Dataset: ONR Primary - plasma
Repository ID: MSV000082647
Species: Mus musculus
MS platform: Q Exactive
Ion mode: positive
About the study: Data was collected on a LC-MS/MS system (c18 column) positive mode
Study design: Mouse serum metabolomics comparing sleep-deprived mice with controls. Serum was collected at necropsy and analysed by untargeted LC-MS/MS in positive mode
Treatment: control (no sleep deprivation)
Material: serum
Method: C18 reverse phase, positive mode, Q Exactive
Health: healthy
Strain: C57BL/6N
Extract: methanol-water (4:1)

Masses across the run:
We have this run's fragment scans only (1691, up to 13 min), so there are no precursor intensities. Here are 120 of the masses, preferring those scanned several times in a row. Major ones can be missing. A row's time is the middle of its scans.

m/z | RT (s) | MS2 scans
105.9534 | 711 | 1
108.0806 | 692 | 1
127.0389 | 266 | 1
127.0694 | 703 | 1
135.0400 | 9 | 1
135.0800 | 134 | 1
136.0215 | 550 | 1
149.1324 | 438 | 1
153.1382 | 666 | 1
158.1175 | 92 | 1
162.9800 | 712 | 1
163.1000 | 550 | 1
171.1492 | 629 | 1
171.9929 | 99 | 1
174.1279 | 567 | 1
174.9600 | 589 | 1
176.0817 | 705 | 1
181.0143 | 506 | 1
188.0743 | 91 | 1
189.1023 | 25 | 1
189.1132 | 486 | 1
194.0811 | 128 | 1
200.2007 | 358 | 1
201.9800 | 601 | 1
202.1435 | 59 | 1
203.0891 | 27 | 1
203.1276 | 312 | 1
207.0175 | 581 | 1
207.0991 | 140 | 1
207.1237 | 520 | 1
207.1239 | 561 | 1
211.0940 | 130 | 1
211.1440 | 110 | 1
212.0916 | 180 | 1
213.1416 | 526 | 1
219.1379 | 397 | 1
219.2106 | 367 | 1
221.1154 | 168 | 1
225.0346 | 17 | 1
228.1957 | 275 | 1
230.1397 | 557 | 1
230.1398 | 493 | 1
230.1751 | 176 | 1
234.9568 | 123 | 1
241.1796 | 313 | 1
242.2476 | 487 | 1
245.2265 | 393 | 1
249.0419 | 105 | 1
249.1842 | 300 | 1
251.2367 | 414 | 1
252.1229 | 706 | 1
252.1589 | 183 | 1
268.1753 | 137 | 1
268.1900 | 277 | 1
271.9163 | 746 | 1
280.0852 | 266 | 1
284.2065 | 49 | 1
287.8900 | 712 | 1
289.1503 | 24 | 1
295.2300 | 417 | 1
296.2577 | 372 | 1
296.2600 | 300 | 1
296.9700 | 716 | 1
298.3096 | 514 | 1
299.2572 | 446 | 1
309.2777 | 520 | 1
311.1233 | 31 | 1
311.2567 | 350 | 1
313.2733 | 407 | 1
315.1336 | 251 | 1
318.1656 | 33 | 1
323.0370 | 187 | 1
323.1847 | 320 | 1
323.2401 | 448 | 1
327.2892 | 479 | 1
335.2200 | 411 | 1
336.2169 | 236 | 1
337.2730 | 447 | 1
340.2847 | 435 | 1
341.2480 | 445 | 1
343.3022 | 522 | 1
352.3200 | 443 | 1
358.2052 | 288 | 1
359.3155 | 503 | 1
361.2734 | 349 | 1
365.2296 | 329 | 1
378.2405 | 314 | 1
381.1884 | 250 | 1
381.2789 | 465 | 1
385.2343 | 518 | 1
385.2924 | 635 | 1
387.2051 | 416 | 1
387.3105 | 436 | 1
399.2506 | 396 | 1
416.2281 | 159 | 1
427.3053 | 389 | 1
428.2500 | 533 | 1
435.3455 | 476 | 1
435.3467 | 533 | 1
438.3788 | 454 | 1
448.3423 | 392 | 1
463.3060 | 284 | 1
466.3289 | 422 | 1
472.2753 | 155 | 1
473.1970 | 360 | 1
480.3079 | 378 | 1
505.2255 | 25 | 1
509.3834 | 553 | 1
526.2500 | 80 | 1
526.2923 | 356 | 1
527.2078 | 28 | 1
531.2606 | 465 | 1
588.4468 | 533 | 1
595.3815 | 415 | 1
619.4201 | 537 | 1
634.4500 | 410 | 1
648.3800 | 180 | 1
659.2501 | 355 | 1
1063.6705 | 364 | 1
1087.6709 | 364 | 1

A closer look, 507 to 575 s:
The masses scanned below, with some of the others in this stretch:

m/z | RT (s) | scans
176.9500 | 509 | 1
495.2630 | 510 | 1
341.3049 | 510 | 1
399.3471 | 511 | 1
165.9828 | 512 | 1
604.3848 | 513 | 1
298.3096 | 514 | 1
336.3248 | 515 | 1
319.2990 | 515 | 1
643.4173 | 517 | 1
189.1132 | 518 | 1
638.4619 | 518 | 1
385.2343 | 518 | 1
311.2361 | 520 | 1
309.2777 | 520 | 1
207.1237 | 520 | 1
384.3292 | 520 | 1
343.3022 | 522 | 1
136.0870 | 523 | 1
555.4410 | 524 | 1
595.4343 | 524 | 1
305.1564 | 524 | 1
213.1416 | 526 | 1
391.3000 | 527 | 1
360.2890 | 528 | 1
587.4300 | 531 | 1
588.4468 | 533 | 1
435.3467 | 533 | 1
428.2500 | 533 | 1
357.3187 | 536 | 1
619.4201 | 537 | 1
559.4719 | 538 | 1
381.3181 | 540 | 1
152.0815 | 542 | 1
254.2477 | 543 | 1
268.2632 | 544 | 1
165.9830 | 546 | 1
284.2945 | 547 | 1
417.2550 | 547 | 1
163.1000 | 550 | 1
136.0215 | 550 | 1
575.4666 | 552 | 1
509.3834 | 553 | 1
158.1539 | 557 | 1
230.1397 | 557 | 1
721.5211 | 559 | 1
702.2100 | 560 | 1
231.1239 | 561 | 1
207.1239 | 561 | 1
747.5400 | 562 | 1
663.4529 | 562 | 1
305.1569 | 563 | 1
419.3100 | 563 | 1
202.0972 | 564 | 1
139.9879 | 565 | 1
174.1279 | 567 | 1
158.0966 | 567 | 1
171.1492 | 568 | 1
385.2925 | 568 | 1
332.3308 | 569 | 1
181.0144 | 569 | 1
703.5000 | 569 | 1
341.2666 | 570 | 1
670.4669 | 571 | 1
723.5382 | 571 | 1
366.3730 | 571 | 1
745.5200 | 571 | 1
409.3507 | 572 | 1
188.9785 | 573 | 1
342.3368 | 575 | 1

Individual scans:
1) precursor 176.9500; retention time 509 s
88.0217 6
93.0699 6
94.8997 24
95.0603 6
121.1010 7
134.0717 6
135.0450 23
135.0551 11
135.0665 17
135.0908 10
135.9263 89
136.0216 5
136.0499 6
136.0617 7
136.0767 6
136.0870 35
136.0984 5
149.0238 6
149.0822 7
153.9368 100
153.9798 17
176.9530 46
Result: No formula scored well. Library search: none.

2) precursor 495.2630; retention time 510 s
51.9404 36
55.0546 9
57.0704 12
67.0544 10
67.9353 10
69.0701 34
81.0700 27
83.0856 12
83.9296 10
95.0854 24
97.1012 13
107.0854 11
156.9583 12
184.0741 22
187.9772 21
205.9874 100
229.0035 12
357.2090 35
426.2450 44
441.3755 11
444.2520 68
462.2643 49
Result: Low-mass fragments fit 107.0854 C8H11+, 97.1012 C7H13+, 95.0854 C7H11+, 83.0856 C6H11+, 81.0700 C6H9+, 69.0701 C5H9+, 67.0544 C5H7+, 57.0704 C4H9+, 55.0546 C4H7+. No formula scored well. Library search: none.

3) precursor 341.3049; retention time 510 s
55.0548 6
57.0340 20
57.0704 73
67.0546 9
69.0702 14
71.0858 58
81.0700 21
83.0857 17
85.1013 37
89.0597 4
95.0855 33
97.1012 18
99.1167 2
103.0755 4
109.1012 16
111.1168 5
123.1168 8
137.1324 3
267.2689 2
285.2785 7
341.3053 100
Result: Tentatively the lipid MG 18:0 (C21H42O4, [M+H-H2O]+). Estimated probability 0.58.
Peaks: 55.0548: C4H7+; 57.0340: C3H5O+; 57.0704: C4H9+; 67.0546: C5H7+; 69.0702: C5H9+; 71.0858: C5H11+; 81.0700: C6H9+; 83.0857: C6H11+; 85.1013: C6H13+; 95.0855: C7H11+; 97.1012: C7H13+; 103.0755: C5H11O2+; 109.1012: C8H13+; 111.1168: C8H15+; 123.1168: C9H15+; 137.1324: C10H17+; 285.2785: C18H37O2+ (C3H4O lost); 341.3053: C21H41O3+ (precursor)

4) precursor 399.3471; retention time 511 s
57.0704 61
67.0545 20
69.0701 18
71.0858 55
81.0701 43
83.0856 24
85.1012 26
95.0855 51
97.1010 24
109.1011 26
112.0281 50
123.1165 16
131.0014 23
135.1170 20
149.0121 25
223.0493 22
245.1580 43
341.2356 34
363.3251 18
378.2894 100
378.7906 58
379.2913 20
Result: Ion C24H47O4+, likely [M+H]+ of C24H46O4; structure open. Estimated probability 0.91. Likely class: Fatty Acyls. This scan alone may not settle the call.
Candidates for C24H46O4 [M+H]+, with the chance of each: Tetracosanedioic acid, O=C(O)CCCCCCCCCCCCCCCCCCCCCCC(=O)O 0.45; not listed 0.55
Peaks: 57.0704: C4H9+; 67.0545: C5H7+; 69.0701: C5H9+; 71.0858: C5H11+; 81.0701: C6H9+; 83.0856: C6H11+; 85.1012: C6H13+; 95.0855: C7H11+; 97.1010: C7H13+; 109.1011: C8H13+; 123.1165: C9H15+; 135.1170: C10H15+; 363.3251: C24H43O2+ (2 H2O lost)

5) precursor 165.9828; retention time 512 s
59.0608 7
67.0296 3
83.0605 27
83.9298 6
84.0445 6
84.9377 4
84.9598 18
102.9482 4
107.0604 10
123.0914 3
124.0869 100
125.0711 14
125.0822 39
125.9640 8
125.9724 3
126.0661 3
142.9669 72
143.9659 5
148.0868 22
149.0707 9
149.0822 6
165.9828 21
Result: No formula scored well. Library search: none.

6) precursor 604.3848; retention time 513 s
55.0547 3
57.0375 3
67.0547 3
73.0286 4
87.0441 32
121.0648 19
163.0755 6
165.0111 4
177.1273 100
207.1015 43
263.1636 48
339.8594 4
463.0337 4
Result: Likely Cc1cc(CCC(=O)OCCOCCOCCOC(=O)CCc2cc(C)c(O)c(C(C)(C)C)c2)cc(C(C)(C)C)c1O (C34H50O8, [M+NH4]+). Estimated probability 0.84. Likely class: Benzene and substituted derivatives.
Candidates for C34H50O8 [M+NH4]+, with the chance of each: Cc1cc(CCC(=O)OCCOCCOCCOC(=O)CCc2cc(C)c(O)c(C(C)(C)C)c2)cc(C(C)(C)C)c1O 0.84; not listed 0.16
Peaks: 73.0286: C3H5O2+; 87.0441: C4H7O2+; 121.0648: C8H9O+; 163.0755: C10H11O2+; 177.1273: C12H17O+ from *Cc1cc(C)c(O)c(C(C)(C)C)c1; 207.1015: C12H15O3+; 263.1636: C16H23O3+ from *CCOC(=O)CCc1cc(C)c(O)c(C(C)(C)C)c1

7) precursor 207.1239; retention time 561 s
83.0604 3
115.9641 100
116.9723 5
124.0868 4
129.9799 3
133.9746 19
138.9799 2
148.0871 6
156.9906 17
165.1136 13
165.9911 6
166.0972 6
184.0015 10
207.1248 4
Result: Best ion formula, uncertain: C10H15N4O+. This ion alone may not settle the call. Some main peaks are unassigned, so the spectrum may be mixed.

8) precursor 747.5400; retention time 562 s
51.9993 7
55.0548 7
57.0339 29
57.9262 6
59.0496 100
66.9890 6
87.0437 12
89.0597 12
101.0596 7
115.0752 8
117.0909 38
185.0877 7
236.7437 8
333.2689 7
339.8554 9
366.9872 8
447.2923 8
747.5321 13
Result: Low-mass fragments fit 117.0909 C6H13O2+, 115.0752 C6H11O2+, 101.0596 C5H9O2+, 89.0597 C4H9O2+, 87.0437 C4H7O2+, 59.0496 C3H7O+, 57.0339 C3H5O+, 55.0548 C4H7+. No formula scored well. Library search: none.

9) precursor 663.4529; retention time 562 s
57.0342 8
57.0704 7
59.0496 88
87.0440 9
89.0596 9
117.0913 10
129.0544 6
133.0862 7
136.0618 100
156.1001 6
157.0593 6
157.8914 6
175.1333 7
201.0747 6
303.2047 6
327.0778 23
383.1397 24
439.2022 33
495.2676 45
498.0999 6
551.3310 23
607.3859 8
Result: Best ion formula, uncertain: C42H64O4P+. This scan alone may not settle the call. Estimated probability 0.74.
Peaks: 57.0342: C3H5O+; 57.0704: C4H9+; 59.0496: C3H7O+; 327.0778: C18H16O4P+; 383.1397: C22H24O4P+; 439.2022: C26H32O4P+; 495.2676: C30H40O4P+ (C12H24 lost)

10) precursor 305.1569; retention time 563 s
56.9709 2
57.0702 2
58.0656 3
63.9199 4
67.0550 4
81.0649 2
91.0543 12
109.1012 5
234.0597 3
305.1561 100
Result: Low-mass fragments fit 109.1012 C8H13+, 91.0543 C7H7+, 58.0656 C3H8N+, 57.0702 C4H9+. Commonly read as 91.0543 (benzyl or tropylium), though other structures fit. No formula scored well. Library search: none.

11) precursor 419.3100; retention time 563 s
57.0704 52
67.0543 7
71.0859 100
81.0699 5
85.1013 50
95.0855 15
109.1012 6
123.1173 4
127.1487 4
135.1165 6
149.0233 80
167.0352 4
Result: Low-mass fragments fit 135.1165 C10H15+, 109.1012 C8H13+, 95.0855 C7H11+, 85.1013 C6H13+, 81.0699 C6H9+, 71.0859 C5H11+, 67.0543 C5H7+, 57.0704 C4H9+. No formula scored well. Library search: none.

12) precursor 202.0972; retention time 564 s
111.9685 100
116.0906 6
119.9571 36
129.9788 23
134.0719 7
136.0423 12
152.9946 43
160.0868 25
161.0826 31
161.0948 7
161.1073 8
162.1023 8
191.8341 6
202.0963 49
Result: Mass differences fit C2H2O to 160.0868. Low-mass fragments fit 162.1023 C9H12N3+, 160.0868 C9H10N3+. No formula scored well. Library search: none.

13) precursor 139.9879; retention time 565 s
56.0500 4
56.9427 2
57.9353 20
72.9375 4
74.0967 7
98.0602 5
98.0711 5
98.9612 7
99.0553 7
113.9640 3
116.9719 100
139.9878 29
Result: Likely inorganic or metal-containing ion. This scan alone may not settle the call. Estimated probability 0.78.

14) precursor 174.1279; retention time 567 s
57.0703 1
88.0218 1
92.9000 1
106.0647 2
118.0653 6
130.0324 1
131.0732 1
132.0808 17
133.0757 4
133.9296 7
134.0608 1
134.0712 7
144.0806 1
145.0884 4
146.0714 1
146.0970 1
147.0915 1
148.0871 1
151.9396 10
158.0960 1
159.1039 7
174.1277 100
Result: Tentatively 2,2,4-Trimethyl-1,2-dihydroquinoline, CC1=CC(C)(C)Nc2ccccc21 (C12H15N, [M+H]+). Estimated probability 0.62.
Candidates for C12H15N [M+H]+, with the chance of each: 2,2,4-Trimethyl-1,2-dihydroquinoline, CC1=CC(C)(C)Nc2ccccc21 0.62; not listed 0.38
Peaks: 57.0703: C4H9+ (C8H7N lost); 106.0647: C7H8N+ (C5H8 lost); 118.0653: C8H8N+ (C4H8 lost); 132.0808: C9H10N+ (C3H6 lost); 144.0806: C10H10N+ (C2H6 lost); 145.0884: C10H11N+•; 146.0970: C10H12N+ (C2H4 lost); 158.0960: C11H12N+ (CH4 lost); 159.1039: C11H13N+•; 174.1277: C12H16N+ (precursor)

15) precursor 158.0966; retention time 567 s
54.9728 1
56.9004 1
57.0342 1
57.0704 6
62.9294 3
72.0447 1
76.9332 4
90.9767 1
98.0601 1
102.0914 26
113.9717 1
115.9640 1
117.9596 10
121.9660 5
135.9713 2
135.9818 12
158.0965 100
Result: Likely inorganic or metal-containing ion. This scan alone may not settle the call. Estimated probability 0.78.

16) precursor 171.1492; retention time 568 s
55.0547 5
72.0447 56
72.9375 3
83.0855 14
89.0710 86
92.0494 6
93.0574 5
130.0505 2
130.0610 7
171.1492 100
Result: Tentatively 3-Cyclohexyl-1,1-dimethylurea, CN(C)C(=O)NC1CCCCC1 (C9H18N2O, [M+H]+). Estimated probability 0.58.
Candidates for C9H18N2O [M+H]+, with the chance of each: 3-Cyclohexyl-1,1-dimethylurea, CN(C)C(=O)NC1CCCCC1 0.58; not listed 0.42
Peaks: 55.0547: C4H7+ (C5H12N2O lost); 72.0447: C3H6NO+ (C6H13N lost); 83.0855: C6H11+ (C3H8N2O lost); 89.0710: C3H9N2O+ (C6H10 lost); 92.0494: C6H6N+; 171.1492: C9H19N2O+ (precursor)

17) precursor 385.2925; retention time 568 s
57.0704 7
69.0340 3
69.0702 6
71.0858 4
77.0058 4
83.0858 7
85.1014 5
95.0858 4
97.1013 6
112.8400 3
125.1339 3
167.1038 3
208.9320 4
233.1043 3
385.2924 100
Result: Tentatively 3,6,9,12-Tetraoxatetracosan-1-ol, CCCCCCCCCCCCOCCOCCOCCOCCO or a related isomer (C20H42O5, [M+Na]+). This ion alone may not settle the call. Estimated probability 0.55.
Peaks: 57.0704: C4H9+; 69.0340: C4H5O+; 69.0702: C5H9+; 71.0858: C5H11+; 83.0858: C6H11+; 85.1014: C6H13+; 95.0858: C7H11+; 97.1013: C7H13+; 167.1038: C8H16NaO2+; 385.2924: C20H42NaO5+ (precursor)

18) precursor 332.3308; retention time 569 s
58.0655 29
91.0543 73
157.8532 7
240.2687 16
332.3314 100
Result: Tentatively Benzyl-dimethyl-tetradecylammonium, CCCCCCCCCCCCCC[N+](C)(C)Cc1ccccc1 or a related isomer (C23H42N, [M]+). Estimated probability 0.53. Likely class: Benzene and substituted derivatives.
Peaks: 58.0655: C3H8N+; 91.0543: C7H7+; 240.2687: C16H34N+ (C7H8 lost); 332.3314: C23H42N+ (precursor)

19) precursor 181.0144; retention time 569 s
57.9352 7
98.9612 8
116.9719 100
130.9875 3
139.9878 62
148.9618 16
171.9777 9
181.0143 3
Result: Likely inorganic or metal-containing ion. Estimated probability 0.80.

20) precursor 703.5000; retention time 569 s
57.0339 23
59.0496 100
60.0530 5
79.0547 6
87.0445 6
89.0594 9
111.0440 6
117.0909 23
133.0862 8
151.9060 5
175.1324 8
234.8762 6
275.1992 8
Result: Low-mass fragments fit 133.0862 C6H13O3+, 117.0909 C6H13O2+, 111.0440 C6H7O2+, 89.0594 C4H9O2+, 87.0445 C4H7O2+, 79.0547 C6H7+, 59.0496 C3H7O+, 57.0339 C3H5O+. Tentative formulas, best first: C38H71O11+, score 0.36. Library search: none.

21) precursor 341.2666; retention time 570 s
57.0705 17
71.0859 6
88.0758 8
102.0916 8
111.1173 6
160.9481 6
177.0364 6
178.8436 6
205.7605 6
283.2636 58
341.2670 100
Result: Low-mass fragments fit 111.1173 C8H15+, 102.0916 C5H12NO+, 88.0758 C4H10NO+, 71.0859 C5H11+, 57.0705 C4H9+. No formula scored well. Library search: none.

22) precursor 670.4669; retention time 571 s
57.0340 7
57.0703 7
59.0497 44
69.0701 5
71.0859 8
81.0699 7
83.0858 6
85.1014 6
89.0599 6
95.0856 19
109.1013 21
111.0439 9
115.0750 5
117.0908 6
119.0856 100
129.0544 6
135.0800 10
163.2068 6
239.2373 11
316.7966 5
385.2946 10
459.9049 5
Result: Ion C40H64NO7+, likely [M+NH4]+ of C40H60O7; structure open. This scan alone may not settle the call. Estimated probability 0.75.
Peaks: 57.0340: C3H5O+; 57.0703: C4H9+; 59.0497: C3H7O+; 69.0701: C5H9+; 71.0859: C5H11+; 81.0699: C6H9+; 83.0858: C6H11+; 85.1014: C6H13+; 95.0856: C7H11+; 109.1013: C8H13+; 111.0439: C6H7O2+; 115.0750: C6H11O2+; 117.0908: C6H13O2+; 119.0856: C9H11+; 129.0544: C6H9O3+; 135.0800: C9H11O+; 239.2373: C16H31O+; 385.2946: C22H41O5+

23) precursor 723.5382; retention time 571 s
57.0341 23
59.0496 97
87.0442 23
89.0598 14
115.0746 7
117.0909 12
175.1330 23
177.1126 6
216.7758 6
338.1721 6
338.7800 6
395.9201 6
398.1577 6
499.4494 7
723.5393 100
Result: Best ion formula, uncertain: C40H76NaO9+. This ion alone may not settle the call. Estimated probability 0.68.
Peaks: 57.0341: C3H5O+; 59.0496: C3H7O+; 87.0442: C4H7O2+; 115.0746: C6H11O2+; 117.0909: C6H13O2+; 175.1330: C9H19O3+; 499.4494: C32H60NaO2+; 723.5393: C40H76NaO9+ (precursor)

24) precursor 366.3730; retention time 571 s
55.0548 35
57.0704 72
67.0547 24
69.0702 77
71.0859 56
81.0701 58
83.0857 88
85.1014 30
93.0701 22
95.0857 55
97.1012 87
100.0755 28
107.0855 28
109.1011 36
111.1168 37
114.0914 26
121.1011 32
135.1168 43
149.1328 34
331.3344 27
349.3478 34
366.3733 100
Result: Ion C24H48NO+, likely [M+H]+ of C24H47NO; structure open. Estimated probability 0.95. Likely class: Fatty Acyls.
Peaks: 55.0548: C4H7+; 57.0704: C4H9+; 67.0547: C5H7+; 69.0702: C5H9+; 71.0859: C5H11+; 81.0701: C6H9+; 83.0857: C6H11+; 85.1014: C6H13+; 93.0701: C7H9+; 95.0857: C7H11+; 97.1012: C7H13+; 100.0755: C5H10NO+; 107.0855: C8H11+; 109.1011: C8H13+; 111.1168: C8H15+; 114.0914: C6H12NO+; 121.1011: C9H13+; 135.1168: C10H15+; 149.1328: C11H17+; 349.3478: C24H45O+ (NH3 lost); 366.3733: C24H48NO+ (precursor)

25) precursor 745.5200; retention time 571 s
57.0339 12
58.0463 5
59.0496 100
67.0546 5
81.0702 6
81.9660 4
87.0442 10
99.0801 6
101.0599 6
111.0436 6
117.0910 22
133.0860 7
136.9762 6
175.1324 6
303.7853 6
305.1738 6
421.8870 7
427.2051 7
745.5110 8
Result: Low-mass fragments fit 133.0860 C6H13O3+, 117.0910 C6H13O2+, 101.0599 C5H9O2+, 87.0442 C4H7O2+, 81.0702 C6H9+, 67.0546 C5H7+, 59.0496 C3H7O+, 57.0339 C3H5O+. Tentative formulas, best first: C51H69O4+, score 0.27. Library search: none.

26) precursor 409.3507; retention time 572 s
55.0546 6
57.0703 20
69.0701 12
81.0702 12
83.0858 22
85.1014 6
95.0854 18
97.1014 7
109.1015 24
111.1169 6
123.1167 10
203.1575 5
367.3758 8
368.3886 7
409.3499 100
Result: Low-mass fragments fit 123.1167 C9H15+, 111.1169 C8H15+, 109.1015 C8H13+, 97.1014 C7H13+, 95.0854 C7H11+, 85.1014 C6H13+, 83.0858 C6H11+, 81.0702 C6H9+, 69.0701 C5H9+, 57.0703 C4H9+, 55.0546 C4H7+. No formula scored well. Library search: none.

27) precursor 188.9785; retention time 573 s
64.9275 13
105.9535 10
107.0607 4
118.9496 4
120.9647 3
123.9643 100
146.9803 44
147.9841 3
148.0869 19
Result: Likely inorganic or metal-containing ion. Estimated probability 0.80.

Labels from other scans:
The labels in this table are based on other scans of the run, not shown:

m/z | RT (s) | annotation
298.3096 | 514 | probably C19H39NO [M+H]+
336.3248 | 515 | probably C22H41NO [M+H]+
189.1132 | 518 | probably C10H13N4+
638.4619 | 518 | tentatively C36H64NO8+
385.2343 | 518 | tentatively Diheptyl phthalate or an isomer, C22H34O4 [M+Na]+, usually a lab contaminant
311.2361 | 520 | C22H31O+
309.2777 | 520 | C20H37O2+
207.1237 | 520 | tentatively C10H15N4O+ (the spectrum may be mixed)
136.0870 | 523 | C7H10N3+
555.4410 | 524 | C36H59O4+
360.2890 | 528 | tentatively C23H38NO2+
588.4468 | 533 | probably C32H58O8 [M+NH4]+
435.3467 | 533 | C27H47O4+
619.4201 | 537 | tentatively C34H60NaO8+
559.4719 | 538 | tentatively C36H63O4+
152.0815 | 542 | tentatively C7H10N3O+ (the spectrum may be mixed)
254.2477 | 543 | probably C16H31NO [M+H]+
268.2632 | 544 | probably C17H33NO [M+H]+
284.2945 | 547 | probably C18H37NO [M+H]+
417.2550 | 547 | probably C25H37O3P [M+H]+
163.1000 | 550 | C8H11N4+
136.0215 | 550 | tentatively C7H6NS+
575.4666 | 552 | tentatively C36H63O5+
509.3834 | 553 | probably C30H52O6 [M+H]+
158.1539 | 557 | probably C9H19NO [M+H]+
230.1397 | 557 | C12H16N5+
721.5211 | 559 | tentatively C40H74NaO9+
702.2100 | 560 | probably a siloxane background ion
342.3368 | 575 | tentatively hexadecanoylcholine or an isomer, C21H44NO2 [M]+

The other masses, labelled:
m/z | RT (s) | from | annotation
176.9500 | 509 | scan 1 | no label
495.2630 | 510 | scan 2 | no label
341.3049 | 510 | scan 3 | tentatively MG 18:0, C21H42O4 [M+H-H2O]+
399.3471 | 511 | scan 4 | probably C24H46O4 [M+H]+
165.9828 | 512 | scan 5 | no label
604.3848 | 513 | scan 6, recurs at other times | likely Cc1cc(CCC(=O)OCCOCCOCCOC(=O)CCc2cc(C)c(O)c(C(C)(C)C)c2)cc(C(C)(C)C)c1O, C34H50O8 [M+NH4]+, usually a lab contaminant (perhaps background, or a peak's tail)
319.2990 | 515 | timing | probably [M+H-NH3]+ of the molecule that gives 336.3248 (C22H41NO)
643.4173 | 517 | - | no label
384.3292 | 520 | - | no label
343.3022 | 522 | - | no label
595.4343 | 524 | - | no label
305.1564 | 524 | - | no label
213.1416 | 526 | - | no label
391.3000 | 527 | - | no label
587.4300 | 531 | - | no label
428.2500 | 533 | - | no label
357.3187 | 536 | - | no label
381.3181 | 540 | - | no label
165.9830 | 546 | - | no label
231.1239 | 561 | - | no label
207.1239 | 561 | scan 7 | tentatively C10H15N4O+ (the spectrum may be mixed)
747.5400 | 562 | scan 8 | no label
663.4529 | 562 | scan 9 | tentatively C42H64O4P+
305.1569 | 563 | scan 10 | no label
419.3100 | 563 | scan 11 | no label
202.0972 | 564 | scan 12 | no label
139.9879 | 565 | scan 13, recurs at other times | probably an inorganic or metal-containing ion (perhaps background, or a peak's tail)
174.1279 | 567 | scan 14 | tentatively 2,2,4-Trimethyl-1,2-dihydroquinoline, C12H15N [M+H]+, usually a lab contaminant
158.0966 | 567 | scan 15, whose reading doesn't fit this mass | no label
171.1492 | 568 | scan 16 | tentatively 3-Cyclohexyl-1,1-dimethylurea, C9H18N2O [M+H]+
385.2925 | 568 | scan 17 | tentatively 3,6,9,12-Tetraoxatetracosan-1-ol or an isomer, C20H42O5 [M+Na]+, usually a lab contaminant
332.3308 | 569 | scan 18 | tentatively Benzyl-dimethyl-tetradecylammonium or an isomer, C23H42N [M]+, usually a lab contaminant
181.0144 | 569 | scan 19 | probably an inorganic or metal-containing ion
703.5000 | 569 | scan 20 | no label
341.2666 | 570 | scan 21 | no label
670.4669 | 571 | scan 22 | probably C40H60O7 [M+NH4]+
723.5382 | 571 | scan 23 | tentatively C40H76NaO9+
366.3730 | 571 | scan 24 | probably C24H47NO [M+H]+
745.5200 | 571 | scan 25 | no label
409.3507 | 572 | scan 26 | no label
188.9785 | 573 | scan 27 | probably an inorganic or metal-containing ion

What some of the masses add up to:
- At 515 s, 2 masses probably come from one molecule, C22H41NO: 336.3248 [M+H]+ and 319.2990 [M+H-NH3]+.